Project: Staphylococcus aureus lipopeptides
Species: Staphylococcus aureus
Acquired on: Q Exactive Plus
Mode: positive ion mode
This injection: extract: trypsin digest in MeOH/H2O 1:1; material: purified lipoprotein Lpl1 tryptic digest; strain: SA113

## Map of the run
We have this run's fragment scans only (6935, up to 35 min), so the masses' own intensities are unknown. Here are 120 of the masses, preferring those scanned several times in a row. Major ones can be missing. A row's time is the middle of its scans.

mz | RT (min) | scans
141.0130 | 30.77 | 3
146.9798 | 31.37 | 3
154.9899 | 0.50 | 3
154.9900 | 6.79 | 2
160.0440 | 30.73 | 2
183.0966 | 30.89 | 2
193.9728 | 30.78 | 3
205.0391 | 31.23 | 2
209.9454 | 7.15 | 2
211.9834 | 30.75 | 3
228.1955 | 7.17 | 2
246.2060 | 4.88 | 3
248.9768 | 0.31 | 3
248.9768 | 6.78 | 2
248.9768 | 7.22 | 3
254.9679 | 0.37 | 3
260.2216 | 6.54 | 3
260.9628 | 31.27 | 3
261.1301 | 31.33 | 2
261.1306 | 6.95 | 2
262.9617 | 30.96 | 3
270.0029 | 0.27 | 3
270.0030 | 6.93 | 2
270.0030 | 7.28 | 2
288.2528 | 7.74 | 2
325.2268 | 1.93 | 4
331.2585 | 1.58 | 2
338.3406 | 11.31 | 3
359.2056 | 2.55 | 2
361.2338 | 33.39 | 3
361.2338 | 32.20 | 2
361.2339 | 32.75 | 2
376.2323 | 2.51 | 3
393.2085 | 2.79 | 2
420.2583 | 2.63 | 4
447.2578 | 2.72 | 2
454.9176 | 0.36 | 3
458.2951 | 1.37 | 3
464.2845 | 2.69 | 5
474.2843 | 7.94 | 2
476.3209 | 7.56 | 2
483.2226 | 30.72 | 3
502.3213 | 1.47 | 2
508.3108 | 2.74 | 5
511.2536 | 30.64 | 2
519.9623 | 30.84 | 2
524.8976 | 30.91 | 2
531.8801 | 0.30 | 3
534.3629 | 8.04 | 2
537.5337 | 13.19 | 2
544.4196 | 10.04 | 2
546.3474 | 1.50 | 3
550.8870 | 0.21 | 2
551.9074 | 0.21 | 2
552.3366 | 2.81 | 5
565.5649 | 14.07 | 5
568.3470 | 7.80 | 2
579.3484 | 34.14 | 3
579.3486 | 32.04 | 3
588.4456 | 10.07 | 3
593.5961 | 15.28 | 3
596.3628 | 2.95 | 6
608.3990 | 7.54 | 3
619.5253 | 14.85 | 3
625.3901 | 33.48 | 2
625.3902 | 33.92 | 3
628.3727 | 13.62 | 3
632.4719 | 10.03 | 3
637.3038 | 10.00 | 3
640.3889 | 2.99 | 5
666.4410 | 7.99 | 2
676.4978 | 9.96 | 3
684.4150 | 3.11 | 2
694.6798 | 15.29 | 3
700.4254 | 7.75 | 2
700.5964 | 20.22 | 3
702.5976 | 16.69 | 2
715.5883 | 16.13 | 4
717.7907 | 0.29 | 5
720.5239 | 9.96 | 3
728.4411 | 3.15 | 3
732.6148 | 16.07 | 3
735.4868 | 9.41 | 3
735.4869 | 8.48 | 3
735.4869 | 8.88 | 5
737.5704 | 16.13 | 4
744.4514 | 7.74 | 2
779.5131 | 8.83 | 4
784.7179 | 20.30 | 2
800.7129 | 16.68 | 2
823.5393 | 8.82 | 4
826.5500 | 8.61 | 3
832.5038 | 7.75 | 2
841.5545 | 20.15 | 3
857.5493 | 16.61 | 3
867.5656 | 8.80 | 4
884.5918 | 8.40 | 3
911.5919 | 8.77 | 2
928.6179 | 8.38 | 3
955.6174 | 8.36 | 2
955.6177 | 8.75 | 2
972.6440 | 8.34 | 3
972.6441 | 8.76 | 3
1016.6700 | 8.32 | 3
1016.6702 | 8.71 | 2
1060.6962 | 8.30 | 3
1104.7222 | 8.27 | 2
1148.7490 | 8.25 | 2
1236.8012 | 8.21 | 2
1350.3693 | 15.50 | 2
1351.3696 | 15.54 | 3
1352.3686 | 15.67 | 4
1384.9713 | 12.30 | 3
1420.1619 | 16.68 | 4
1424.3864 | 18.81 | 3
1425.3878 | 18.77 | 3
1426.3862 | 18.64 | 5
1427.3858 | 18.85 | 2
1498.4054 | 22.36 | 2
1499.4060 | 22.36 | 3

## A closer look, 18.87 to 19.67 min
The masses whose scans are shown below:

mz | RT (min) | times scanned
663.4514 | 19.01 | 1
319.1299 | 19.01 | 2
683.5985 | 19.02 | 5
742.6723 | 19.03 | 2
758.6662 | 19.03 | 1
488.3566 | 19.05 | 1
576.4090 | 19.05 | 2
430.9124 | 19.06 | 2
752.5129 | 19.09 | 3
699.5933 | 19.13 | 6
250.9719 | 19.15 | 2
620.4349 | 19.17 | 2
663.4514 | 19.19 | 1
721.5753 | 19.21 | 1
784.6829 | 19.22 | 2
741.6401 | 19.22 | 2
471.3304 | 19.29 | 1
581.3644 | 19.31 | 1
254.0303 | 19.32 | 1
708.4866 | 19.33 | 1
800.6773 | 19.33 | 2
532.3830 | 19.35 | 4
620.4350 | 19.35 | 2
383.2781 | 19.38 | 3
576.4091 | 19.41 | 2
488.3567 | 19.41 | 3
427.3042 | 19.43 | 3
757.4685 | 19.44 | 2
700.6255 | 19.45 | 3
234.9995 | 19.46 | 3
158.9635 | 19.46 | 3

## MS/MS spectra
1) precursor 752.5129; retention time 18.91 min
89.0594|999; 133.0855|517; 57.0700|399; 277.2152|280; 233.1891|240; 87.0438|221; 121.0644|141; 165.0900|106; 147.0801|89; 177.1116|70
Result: [M+NH4]+ of C38H70O13, probably CC(C)(C)CC(C)(C)c1ccc(OCCOCCOCCOCCOCCOCCOCCOCCOCCOCCOCCOCCO)cc1. (p = 0.75).
Ranked candidates for C38H70O13 [M+NH4]+: CC(C)(C)CC(C)(C)c1ccc(OCCOCCOCCOCCOCCOCCOCCOCCOCCOCCOCCOCCO)cc1, p=75%; CCCCCCCCc1ccc(OCCOCCOCCOCCOCCOCCOCCOCCOCCOCCOCCOCCO)cc1, p=4%; other, p=21%
Fragment ions: 57.0700 C4H9+ (piece *C(C)(C)C); 87.0438 C4H7O2+; 89.0594 C4H9O2+ (piece *CCOCCO); 121.0644 C8H9O+; 133.0855 C6H13O3+ (piece *CCOCCOCCO); 147.0801 C10H11O+; 165.0900 C10H13O2+; 177.1116 C8H17O4+ (piece *CCOCCOCCOCCO); 233.1891 C16H25O+ (piece *CCOc1ccc(C(C)(C)CC(C)(C)C)cc1); 277.2152 C18H29O2+ (piece *CCOCCOc1ccc(C(C)(C)CC(C)(C)C)cc1)

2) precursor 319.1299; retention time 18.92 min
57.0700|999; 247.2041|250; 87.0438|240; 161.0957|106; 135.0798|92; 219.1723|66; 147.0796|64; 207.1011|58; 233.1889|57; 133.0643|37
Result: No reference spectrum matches. Tentative formulas, best first: C14H24O6P+, score 0.33. Small ions: 147.0796 C10H11O+, 135.0798 C9H11O+, 87.0438 C4H7O2+, 57.0700 C4H9+.

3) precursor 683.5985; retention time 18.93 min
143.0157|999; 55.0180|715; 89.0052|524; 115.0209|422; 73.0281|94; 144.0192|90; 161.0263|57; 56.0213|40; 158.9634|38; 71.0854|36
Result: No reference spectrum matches. Tentative formulas, best first: C42H83O4S+, score 0.12. Small ions: 73.0281 C3H5O2+, 55.0180 C3H3O+.

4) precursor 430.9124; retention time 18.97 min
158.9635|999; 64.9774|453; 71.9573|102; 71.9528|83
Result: Likely salt cluster ion. (p = 0.65)

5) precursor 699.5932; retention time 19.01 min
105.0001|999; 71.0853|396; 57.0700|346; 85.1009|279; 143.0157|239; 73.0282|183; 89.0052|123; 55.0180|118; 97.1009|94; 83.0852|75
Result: Best ion formula, uncertain: C42H83O5S+. A better scan would help confirm this. (p = 0.70).
Ranked candidates for C42H82O5S [M+H]+: octadecyl 3-(3-octadecoxy-3-oxopropyl)sulfinylpropanoate, CCCCCCCCCCCCCCCCCCOC(=O)CCS(=O)CCC(=O)OCCCCCCCCCCCCCCCCCC, p=17%; other, p=83%
Fragment ions: 55.0180 C3H3O+; 57.0700 C4H9+; 71.0853 C5H11+; 73.0282 C3H5O2+; 83.0852 C6H11+; 85.1009 C6H13+; 89.0052 C3H5OS+; 97.1009 C7H13+; 105.0001 C3H5O2S+; 143.0157 C6H7O2S+

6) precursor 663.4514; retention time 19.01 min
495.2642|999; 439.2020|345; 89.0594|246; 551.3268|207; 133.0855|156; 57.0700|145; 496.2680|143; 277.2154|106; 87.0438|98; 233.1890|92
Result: Likely Tris(2,4-di-tert-butylphenyl)phosphate, CC(C)(C)c1ccc(OP(=O)(Oc2ccc(C(C)(C)C)cc2C(C)(C)C)Oc2ccc(C(C)(C)C)cc2C(C)(C)C)c(C(C)(C)C)c1 or a close isomer (C42H63O4P, [M+H]+). (p = 0.73).
Ranked candidates for C42H63O4P [M+H]+: Tris(2,4-di-tert-butylphenyl)phosphate, CC(C)(C)c1ccc(OP(=O)(Oc2ccc(C(C)(C)C)cc2C(C)(C)C)Oc2ccc(C(C)(C)C)cc2C(C)(C)C)c(C(C)(C)C)c1, p=50%; tris(3,5-ditert-butylphenyl) phosphate, CC(C)(C)c1cc(OP(=O)(Oc2cc(C(C)(C)C)cc(C(C)(C)C)c2)Oc2cc(C(C)(C)C)cc(C(C)(C)C)c2)cc(C(C)(C)C)c1, p=10%; tris(2,5-ditert-butylphenyl) phosphate, CC(C)(C)c1ccc(C(C)(C)C)c(OP(=O)(Oc2cc(C(C)(C)C)ccc2C(C)(C)C)Oc2cc(C(C)(C)C)ccc2C(C)(C)C)c1, p=8%; tris(3,4-ditert-butylphenyl) phosphate, CC(C)(C)c1ccc(OP(=O)(Oc2ccc(C(C)(C)C)c(C(C)(C)C)c2)Oc2ccc(C(C)(C)C)c(C(C)(C)C)c2)cc1C(C)(C)C, p=5%; tris(2,3-ditert-butylphenyl) phosphate, CC(C)(C)c1cccc(OP(=O)(Oc2cccc(C(C)(C)C)c2C(C)(C)C)Oc2cccc(C(C)(C)C)c2C(C)(C)C)c1C(C)(C)C, p=3%; other, p=24%
Fragment ions: 57.0700 C4H9+; 233.1890 C16H25O+; 439.2020 C26H32O4P+; 495.2642 C30H40O4P+; 551.3268 C34H48O4P+

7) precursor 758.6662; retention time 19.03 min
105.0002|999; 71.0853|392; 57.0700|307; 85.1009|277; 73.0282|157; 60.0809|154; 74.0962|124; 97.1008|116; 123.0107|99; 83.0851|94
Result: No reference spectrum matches. Tentative formulas, best first: C45H92NO5S+, score 0.46. Small ions: 97.1008 C7H13+, 85.1009 C6H13+, 83.0851 C6H11+, 74.0962 C4H12N+, 73.0282 C3H5O2+, 71.0853 C5H11+, 60.0809 C3H10N+, 57.0700 C4H9+.

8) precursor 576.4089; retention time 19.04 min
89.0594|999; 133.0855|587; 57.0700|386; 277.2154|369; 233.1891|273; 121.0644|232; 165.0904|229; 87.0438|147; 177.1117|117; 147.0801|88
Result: The ion is C30H58NO9+. (p = 1.00).
Fragment ions: 57.0700 C4H9+; 87.0438 C4H7O2+; 89.0594 C4H9O2+; 121.0644 C8H9O+; 133.0855 C6H13O3+; 147.0801 C10H11O+; 165.0904 C10H13O2+; 177.1117 C8H17O4+; 233.1891 C16H25O+; 277.2154 C18H29O2+

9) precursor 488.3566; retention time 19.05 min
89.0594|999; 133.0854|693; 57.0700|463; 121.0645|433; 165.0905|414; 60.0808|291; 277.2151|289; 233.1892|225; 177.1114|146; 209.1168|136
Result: The ion is C26H50NO7+. (p = 1.00).
Fragment ions: 57.0700 C4H9+; 121.0645 C8H9O+; 165.0905 C10H13O2+; 209.1168 C12H17O3+; 233.1892 C16H25O+

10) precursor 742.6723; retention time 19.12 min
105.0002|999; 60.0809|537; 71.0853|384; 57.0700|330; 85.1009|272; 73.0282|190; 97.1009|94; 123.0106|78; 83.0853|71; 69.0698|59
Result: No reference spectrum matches. No formula scored well. Small ions: 97.1009 C7H13+, 85.1009 C6H13+, 83.0853 C6H11+, 73.0282 C3H5O2+, 71.0853 C5H11+, 69.0698 C5H9+, 60.0809 C3H10N+, 57.0700 C4H9+.

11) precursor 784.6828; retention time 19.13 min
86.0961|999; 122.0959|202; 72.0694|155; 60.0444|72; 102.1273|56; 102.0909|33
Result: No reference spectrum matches. No formula scored well. Small ions: 122.0959 C8H12N+, 102.1273 C6H16N+, 86.0961 C5H12N+, 60.0444 C2H6NO+.

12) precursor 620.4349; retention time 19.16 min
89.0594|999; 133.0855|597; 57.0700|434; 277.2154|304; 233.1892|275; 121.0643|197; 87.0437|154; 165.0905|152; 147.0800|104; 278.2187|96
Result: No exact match. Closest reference: Nonoxynol-9, CCCCCCCCCc1ccc(OCCOCCOCCOCCOCCOCCOCCOCCOCCO)cc1 ([M+NH4]+ 634.4525), shifted by -14.0157 (-CH2). Ion C32H62NO10+, neutral C32H58O10. Most simply one CH2 fewer (demethylated form or lower homolog), position undetermined. The link is tentative.
Fragment ions: 57.0700 C4H9+; 87.0437 C4H7O2+; 89.0594 C4H9O2+; 121.0643 C8H9O+; 133.0855 C6H13O3+; 147.0800 C10H11O+; 165.0905 C10H13O2+; 233.1892 C16H25O+; 277.2154 C18H29O2+

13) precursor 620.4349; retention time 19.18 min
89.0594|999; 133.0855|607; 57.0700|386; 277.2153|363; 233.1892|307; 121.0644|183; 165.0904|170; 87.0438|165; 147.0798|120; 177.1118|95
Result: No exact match. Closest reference: Nonoxynol-9, CCCCCCCCCc1ccc(OCCOCCOCCOCCOCCOCCOCCOCCOCCO)cc1 ([M+NH4]+ 634.4525), shifted by -14.0157 (-CH2). Ion C32H62NO10+, neutral C32H58O10. Suggests one CH2 fewer (demethylated form or lower homolog). The formula is firmer than the structure.
Fragment ions: 57.0700 C4H9+; 87.0438 C4H7O2+; 89.0594 C4H9O2+; 121.0644 C8H9O+; 133.0855 C6H13O3+; 147.0798 C10H11O+; 165.0904 C10H13O2+; 177.1118 C8H17O4+; 233.1892 C16H25O+; 277.2153 C18H29O2+

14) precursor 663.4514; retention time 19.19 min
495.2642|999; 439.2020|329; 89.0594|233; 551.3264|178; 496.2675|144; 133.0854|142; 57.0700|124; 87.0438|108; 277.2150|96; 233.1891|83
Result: Likely formula C42H63O4P ([M+H]+, ion C42H64O4P+). (p = 0.97).
Fragment ions: 57.0700 C4H9+; 233.1891 C16H25O+; 439.2020 C26H32O4P+; 495.2642 C30H40O4P+; 551.3264 C34H48O4P+

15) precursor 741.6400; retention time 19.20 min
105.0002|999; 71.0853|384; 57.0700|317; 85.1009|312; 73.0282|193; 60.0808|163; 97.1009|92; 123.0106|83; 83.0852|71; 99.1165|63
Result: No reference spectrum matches. No formula scored well. Small ions: 99.1165 C7H15+, 97.1009 C7H13+, 85.1009 C6H13+, 83.0852 C6H11+, 73.0282 C3H5O2+, 71.0853 C5H11+, 60.0808 C3H10N+, 57.0700 C4H9+.

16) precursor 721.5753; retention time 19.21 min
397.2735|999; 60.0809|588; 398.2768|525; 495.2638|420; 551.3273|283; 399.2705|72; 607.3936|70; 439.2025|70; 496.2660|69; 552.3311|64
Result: Best ion formula, uncertain: C42H82NaO5S+. This ion alone may not settle the call. Much of the strong signal is not assigned to this ion.

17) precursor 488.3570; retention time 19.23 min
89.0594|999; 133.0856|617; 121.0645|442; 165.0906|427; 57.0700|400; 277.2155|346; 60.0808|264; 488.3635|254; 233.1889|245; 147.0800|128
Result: The ion is C26H50NO7+. (p = 1.00).
Fragment ions: 57.0700 C4H9+; 121.0645 C8H9O+; 147.0800 C10H11O+; 165.0906 C10H13O2+; 233.1889 C16H25O+

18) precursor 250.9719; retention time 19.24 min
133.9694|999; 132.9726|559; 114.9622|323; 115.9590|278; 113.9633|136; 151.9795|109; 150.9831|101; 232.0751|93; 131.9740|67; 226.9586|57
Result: Likely inorganic or metal-containing ion. (p = 0.80)

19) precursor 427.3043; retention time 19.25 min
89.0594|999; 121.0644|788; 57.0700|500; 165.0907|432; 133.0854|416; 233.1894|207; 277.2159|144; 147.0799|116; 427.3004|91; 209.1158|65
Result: Likely formula C24H42O6 ([M+H]+, ion C24H43O6+). (p = 0.99).
Ranked candidates for C24H42O6 [M+H]+: CC(C)(C)CC(C)(C)c1ccc(OCCOCCOCCOCCOCCO)cc1, p=52%; other, p=48%
Fragment ions: 57.0700 C4H9+; 121.0644 C8H9O+; 147.0799 C10H11O+; 165.0907 C10H13O2+; 209.1158 C12H17O3+; 233.1894 C16H25O+; 277.2159 C18H29O2+; 427.3004 precursor

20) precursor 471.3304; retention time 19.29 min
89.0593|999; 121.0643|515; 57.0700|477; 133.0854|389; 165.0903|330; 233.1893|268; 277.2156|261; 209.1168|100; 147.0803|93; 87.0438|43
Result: [M+H]+ of C26H46O7; a weak lead is CC(C)(C)CC(C)(C)c1ccc(OCCOCCOCCOCCOCCOCCO)cc1 or something close to it. (p = 0.53).
Ranked candidates for C26H46O7 [M+H]+: CC(C)(C)CC(C)(C)c1ccc(OCCOCCOCCOCCOCCOCCO)cc1, p=45%; other, p=55%
Fragment ions: 57.0700 C4H9+; 87.0438 C4H7O2+; 121.0643 C8H9O+; 147.0803 C10H11O+; 165.0903 C10H13O2+; 209.1168 C12H17O3+; 233.1893 C16H25O+; 277.2156 C18H29O2+

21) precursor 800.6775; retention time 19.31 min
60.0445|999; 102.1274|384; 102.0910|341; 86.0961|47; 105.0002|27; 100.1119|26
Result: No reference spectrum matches. No formula scored well. Small ions: 102.1274 C6H16N+, 102.0910 C5H12NO+, 60.0445 C2H6NO+.

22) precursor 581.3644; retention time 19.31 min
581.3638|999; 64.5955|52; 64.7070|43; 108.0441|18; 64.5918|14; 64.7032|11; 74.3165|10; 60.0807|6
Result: The ion is C30H54NaO9+. This ion alone may not settle the call.

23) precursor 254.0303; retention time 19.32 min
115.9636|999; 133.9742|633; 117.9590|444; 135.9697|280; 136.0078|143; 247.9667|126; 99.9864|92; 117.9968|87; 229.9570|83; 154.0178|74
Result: Likely inorganic or metal-containing ion. (p = 0.80)

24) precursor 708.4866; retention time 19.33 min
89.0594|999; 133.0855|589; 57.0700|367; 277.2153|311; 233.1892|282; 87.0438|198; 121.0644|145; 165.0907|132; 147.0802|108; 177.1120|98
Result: [M+NH4]+ of C36H66O12, probably Octoxynol-11, CC(C)(C)CC(C)(C)c1ccc(OCCOCCOCCOCCOCCOCCOCCOCCOCCOCCOCCO)cc1. (p = 0.76).
Ranked candidates for C36H66O12 [M+NH4]+: Octoxynol-11, CC(C)(C)CC(C)(C)c1ccc(OCCOCCOCCOCCOCCOCCOCCOCCOCCOCCOCCO)cc1, p=76%; CCCCCCCCc1ccc(OCCOCCOCCOCCOCCOCCOCCOCCOCCOCCOCCO)cc1, p=3%; other, p=21%
Fragment ions: 57.0700 C4H9+ (piece *C(C)(C)C); 87.0438 C4H7O2+; 89.0594 C4H9O2+ (piece *CCOCCO); 121.0644 C8H9O+; 133.0855 C6H13O3+ (piece *CCOCCOCCO); 147.0802 C10H11O+; 165.0907 C10H13O2+; 177.1120 C8H17O4+ (piece *CCOCCOCCOCCO); 233.1892 C16H25O+ (piece *CCOc1ccc(C(C)(C)CC(C)(C)C)cc1); 277.2153 C18H29O2+ (piece *CCOCCOc1ccc(C(C)(C)CC(C)(C)C)cc1)

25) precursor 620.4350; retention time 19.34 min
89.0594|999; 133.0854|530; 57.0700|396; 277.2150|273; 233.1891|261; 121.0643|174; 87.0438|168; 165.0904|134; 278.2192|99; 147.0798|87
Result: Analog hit: Nonoxynol-9 | CCCCCCCCCc1ccc(OCCOCCOCCOCCOCCOCCOCCOCCOCCO)cc1 | [M+NH4]+ | delta -14.0157 | -CH2. Ion C32H62NO10+, neutral C32H58O10. Likely change: one CH2 fewer (demethylated form or lower homolog). The formula is firmer than the structure.
Fragment ions: 57.0700 C4H9+; 87.0438 C4H7O2+; 89.0594 C4H9O2+; 121.0643 C8H9O+; 133.0854 C6H13O3+; 147.0798 C10H11O+; 165.0904 C10H13O2+; 233.1891 C16H25O+; 277.2150 C18H29O2+

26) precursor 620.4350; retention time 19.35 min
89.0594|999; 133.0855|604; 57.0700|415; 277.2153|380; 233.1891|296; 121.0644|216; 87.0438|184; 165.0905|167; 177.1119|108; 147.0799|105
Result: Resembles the [M+NH4]+ spectrum of Nonoxynol-9 (CCCCCCCCCc1ccc(OCCOCCOCCOCCOCCOCCOCCOCCOCCO)cc1, m/z 634.4525); the precursor differs by -CH2. Formula C32H58O10, [M+NH4]+. Suggests one CH2 fewer (demethylated form or lower homolog). The link is tentative.
Fragment ions: 57.0700 C4H9+; 87.0438 C4H7O2+; 89.0594 C4H9O2+; 121.0644 C8H9O+; 133.0855 C6H13O3+; 147.0799 C10H11O+; 165.0905 C10H13O2+; 177.1119 C8H17O4+; 233.1891 C16H25O+; 277.2153 C18H29O2+

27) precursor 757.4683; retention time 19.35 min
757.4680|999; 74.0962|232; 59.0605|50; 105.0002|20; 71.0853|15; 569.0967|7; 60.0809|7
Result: The ion is C38H70NaO13+. This ion alone may not settle the call.

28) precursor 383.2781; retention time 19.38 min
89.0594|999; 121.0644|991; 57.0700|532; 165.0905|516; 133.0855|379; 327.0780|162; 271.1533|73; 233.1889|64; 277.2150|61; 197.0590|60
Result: [M+H]+ of C22H38O5, probably Triton X-45(n=4), CC(C)(C)CC(C)(C)c1ccc(OCCOCCOCCOCCO)cc1. (p = 0.75).
Ranked candidates for C22H38O5 [M+H]+: Triton X-45(n=4), CC(C)(C)CC(C)(C)c1ccc(OCCOCCOCCOCCO)cc1, p=75%; other, p=25%
Fragment ions: 57.0700 C4H9+ (piece *C(C)(C)C); 121.0644 C8H9O+; 165.0905 C10H13O2+; 233.1889 C16H25O+ (piece *CCOc1ccc(C(C)(C)CC(C)(C)C)cc1); 271.1533 C14H23O5+ (piece *c1ccc(OCCOCCOCCOCCO)cc1); 277.2150 C18H29O2+ (piece *CCOCCOc1ccc(C(C)(C)CC(C)(C)C)cc1)

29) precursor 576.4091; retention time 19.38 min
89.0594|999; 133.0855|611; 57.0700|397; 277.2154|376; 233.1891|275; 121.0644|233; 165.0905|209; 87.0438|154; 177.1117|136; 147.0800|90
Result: The ion is C30H58NO9+. (p = 1.00).
Fragment ions: 57.0700 C4H9+; 87.0438 C4H7O2+; 89.0594 C4H9O2+; 121.0644 C8H9O+; 133.0855 C6H13O3+; 147.0800 C10H11O+; 165.0905 C10H13O2+; 177.1117 C8H17O4+; 233.1891 C16H25O+; 277.2154 C18H29O2+

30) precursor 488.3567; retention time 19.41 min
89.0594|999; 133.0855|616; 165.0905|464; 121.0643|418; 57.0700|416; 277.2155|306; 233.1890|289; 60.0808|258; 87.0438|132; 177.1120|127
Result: The ion is C26H50NO7+. (p = 1.00).
Fragment ions: 57.0700 C4H9+; 87.0438 C4H7O2+; 121.0643 C8H9O+; 165.0905 C10H13O2+; 233.1890 C16H25O+

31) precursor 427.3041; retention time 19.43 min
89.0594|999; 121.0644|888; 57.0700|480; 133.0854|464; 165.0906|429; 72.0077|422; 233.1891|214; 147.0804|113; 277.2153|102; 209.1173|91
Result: Likely formula C24H42O6 ([M+H]+, ion C24H43O6+). (p = 0.98). Likely class: Benzene and substituted derivatives.
Ranked candidates for C24H42O6 [M+H]+: CC(C)(C)CC(C)(C)c1ccc(OCCOCCOCCOCCOCCO)cc1, p=51%; other, p=49%
Fragment ions: 57.0700 C4H9+; 121.0644 C8H9O+; 147.0804 C10H11O+; 165.0906 C10H13O2+; 209.1173 C12H17O3+; 233.1891 C16H25O+; 277.2153 C18H29O2+

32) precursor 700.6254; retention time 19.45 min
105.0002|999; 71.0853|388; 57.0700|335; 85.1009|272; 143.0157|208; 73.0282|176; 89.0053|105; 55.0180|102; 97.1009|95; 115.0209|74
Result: Best ion formula, uncertain: C42H86NO4S+. (p = 0.52).
Ranked candidates for C42H82O4S [M+NH4]+: octadecyl 3-(3-octadecoxy-3-oxopropyl)sulfanylpropanoate, CCCCCCCCCCCCCCCCCCOC(=O)CCSCCC(=O)OCCCCCCCCCCCCCCCCCC, p=22%; CC(C)CCCCCCCCCCCCCCCOC(=O)CCSCCC(=O)OCCCCCCCCCCCCCCCC(C)C, p=7%; CCCCCCCCC(CCCCCCCC)COC(=O)CCSCCC(=O)OCC(CCCCCCCC)CCCCCCCC, p=5%; CCCCCCCCCCC(CCCCCCCC)COC(=O)CCSCCC(=O)OCC(CCCCCC)CCCCCCCC, p=3%; other, p=63%
Fragment ions: 55.0180 C3H3O+; 57.0700 C4H9+; 71.0853 C5H11+; 73.0282 C3H5O2+; 85.1009 C6H13+; 89.0053 C3H5OS+; 97.1009 C7H13+; 105.0002 C3H5O2S+; 115.0209 C5H7OS+; 143.0157 C6H7O2S+

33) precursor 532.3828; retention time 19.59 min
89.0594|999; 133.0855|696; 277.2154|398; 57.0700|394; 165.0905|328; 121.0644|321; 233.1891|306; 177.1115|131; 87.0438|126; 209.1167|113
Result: [M+NH4]+ of C28H50O8, probably CC(C)(C)CC(C)(C)c1ccc(OCCOCCOCCOCCOCCOCCOCCO)cc1. (p = 0.78).
Ranked candidates for C28H50O8 [M+NH4]+: CC(C)(C)CC(C)(C)c1ccc(OCCOCCOCCOCCOCCOCCOCCO)cc1, p=78%; other, p=22%
Fragment ions: 57.0700 C4H9+ (piece *C(C)(C)C); 87.0438 C4H7O2+; 121.0644 C8H9O+; 165.0905 C10H13O2+; 209.1167 C12H17O3+; 233.1891 C16H25O+ (piece *CCOc1ccc(C(C)(C)CC(C)(C)C)cc1); 277.2154 C18H29O2+ (piece *CCOCCOc1ccc(C(C)(C)CC(C)(C)C)cc1)

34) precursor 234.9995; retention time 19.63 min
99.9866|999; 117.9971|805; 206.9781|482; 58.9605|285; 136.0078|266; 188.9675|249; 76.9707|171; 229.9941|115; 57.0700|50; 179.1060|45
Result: Likely inorganic or metal-containing ion. (p = 0.80)

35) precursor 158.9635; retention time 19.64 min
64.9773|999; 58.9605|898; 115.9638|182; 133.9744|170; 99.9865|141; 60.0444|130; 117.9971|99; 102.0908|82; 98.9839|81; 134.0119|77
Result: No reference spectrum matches. No formula scored well.

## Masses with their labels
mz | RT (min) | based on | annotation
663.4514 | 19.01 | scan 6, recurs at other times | likely Tris(2,4-di-tert-butylphenyl)phosphate or an isomer, C42H63O4P [M+H]+, usually a lab contaminant (perhaps background, or a peak's tail)
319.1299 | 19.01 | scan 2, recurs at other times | not assigned (perhaps background, or a peak's tail)
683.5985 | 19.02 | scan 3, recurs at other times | not assigned (perhaps background, or a peak's tail)
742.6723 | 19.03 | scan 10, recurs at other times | not assigned (perhaps background, or a peak's tail)
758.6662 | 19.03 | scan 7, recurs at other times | not assigned (perhaps background, or a peak's tail)
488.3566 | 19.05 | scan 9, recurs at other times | C26H50NO7+ (perhaps background, or a peak's tail)
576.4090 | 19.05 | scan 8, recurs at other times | C30H58NO9+ (perhaps background, or a peak's tail)
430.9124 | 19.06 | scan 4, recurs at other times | probably a salt cluster ion (perhaps background, or a peak's tail)
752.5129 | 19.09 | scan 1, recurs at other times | likely CC(C)(C)CC(C)(C)c1ccc(OCCOCCOCCOCCOCCOCCOCCOCCOCCOCCOCCOCCO)cc1, C38H70O13 [M+NH4]+, usually a lab contaminant (perhaps background, or a peak's tail)
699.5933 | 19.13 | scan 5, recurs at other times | tentatively C42H83O5S+ (perhaps background, or a peak's tail)
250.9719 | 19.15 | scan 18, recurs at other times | probably an inorganic or metal-containing ion (perhaps background, or a peak's tail)
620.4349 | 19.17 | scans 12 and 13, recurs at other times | probably C32H58O10 [M+NH4]+ (perhaps background, or a peak's tail)
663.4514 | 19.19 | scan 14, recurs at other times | probably C42H63O4P [M+H]+ (perhaps background, or a peak's tail)
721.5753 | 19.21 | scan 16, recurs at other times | tentatively C42H82NaO5S+ (the spectrum may be mixed) (perhaps background, or a peak's tail)
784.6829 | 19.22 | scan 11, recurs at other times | not assigned (perhaps background, or a peak's tail)
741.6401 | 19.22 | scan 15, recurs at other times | not assigned (perhaps background, or a peak's tail)
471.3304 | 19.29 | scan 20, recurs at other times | tentatively CC(C)(C)CC(C)(C)c1ccc(OCCOCCOCCOCCOCCOCCO)cc1 or an isomer, C26H46O7 [M+H]+, usually a lab contaminant (perhaps background, or a peak's tail)
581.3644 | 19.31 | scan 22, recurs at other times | probably C30H54NaO9+ (perhaps background, or a peak's tail)
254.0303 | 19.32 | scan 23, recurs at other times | probably an inorganic or metal-containing ion (perhaps background, or a peak's tail)
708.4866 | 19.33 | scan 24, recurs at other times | likely Octoxynol-11, C36H66O12 [M+NH4]+, usually a lab contaminant (perhaps background, or a peak's tail)
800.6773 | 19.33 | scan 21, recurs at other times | not assigned (perhaps background, or a peak's tail)
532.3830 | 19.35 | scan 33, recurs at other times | likely CC(C)(C)CC(C)(C)c1ccc(OCCOCCOCCOCCOCCOCCOCCO)cc1, C28H50O8 [M+NH4]+, usually a lab contaminant (perhaps background, or a peak's tail)
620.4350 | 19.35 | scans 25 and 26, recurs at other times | probably C32H58O10 [M+NH4]+ (perhaps background, or a peak's tail)
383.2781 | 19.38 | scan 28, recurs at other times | likely Triton X-45(n=4), C22H38O5 [M+H]+, usually a lab contaminant (perhaps background, or a peak's tail)
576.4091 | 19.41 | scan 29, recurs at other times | C30H58NO9+ (perhaps background, or a peak's tail)
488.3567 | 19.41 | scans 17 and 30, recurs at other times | C26H50NO7+ (perhaps background, or a peak's tail)
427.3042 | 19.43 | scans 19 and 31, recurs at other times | probably C24H42O6 [M+H]+ (perhaps background, or a peak's tail)
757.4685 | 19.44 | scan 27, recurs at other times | probably C38H70NaO13+ (perhaps background, or a peak's tail)
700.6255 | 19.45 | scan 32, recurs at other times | tentatively C42H86NO4S+ (perhaps background, or a peak's tail)
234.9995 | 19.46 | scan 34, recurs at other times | probably an inorganic or metal-containing ion (perhaps background, or a peak's tail)
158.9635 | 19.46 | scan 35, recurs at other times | not assigned (perhaps background, or a peak's tail)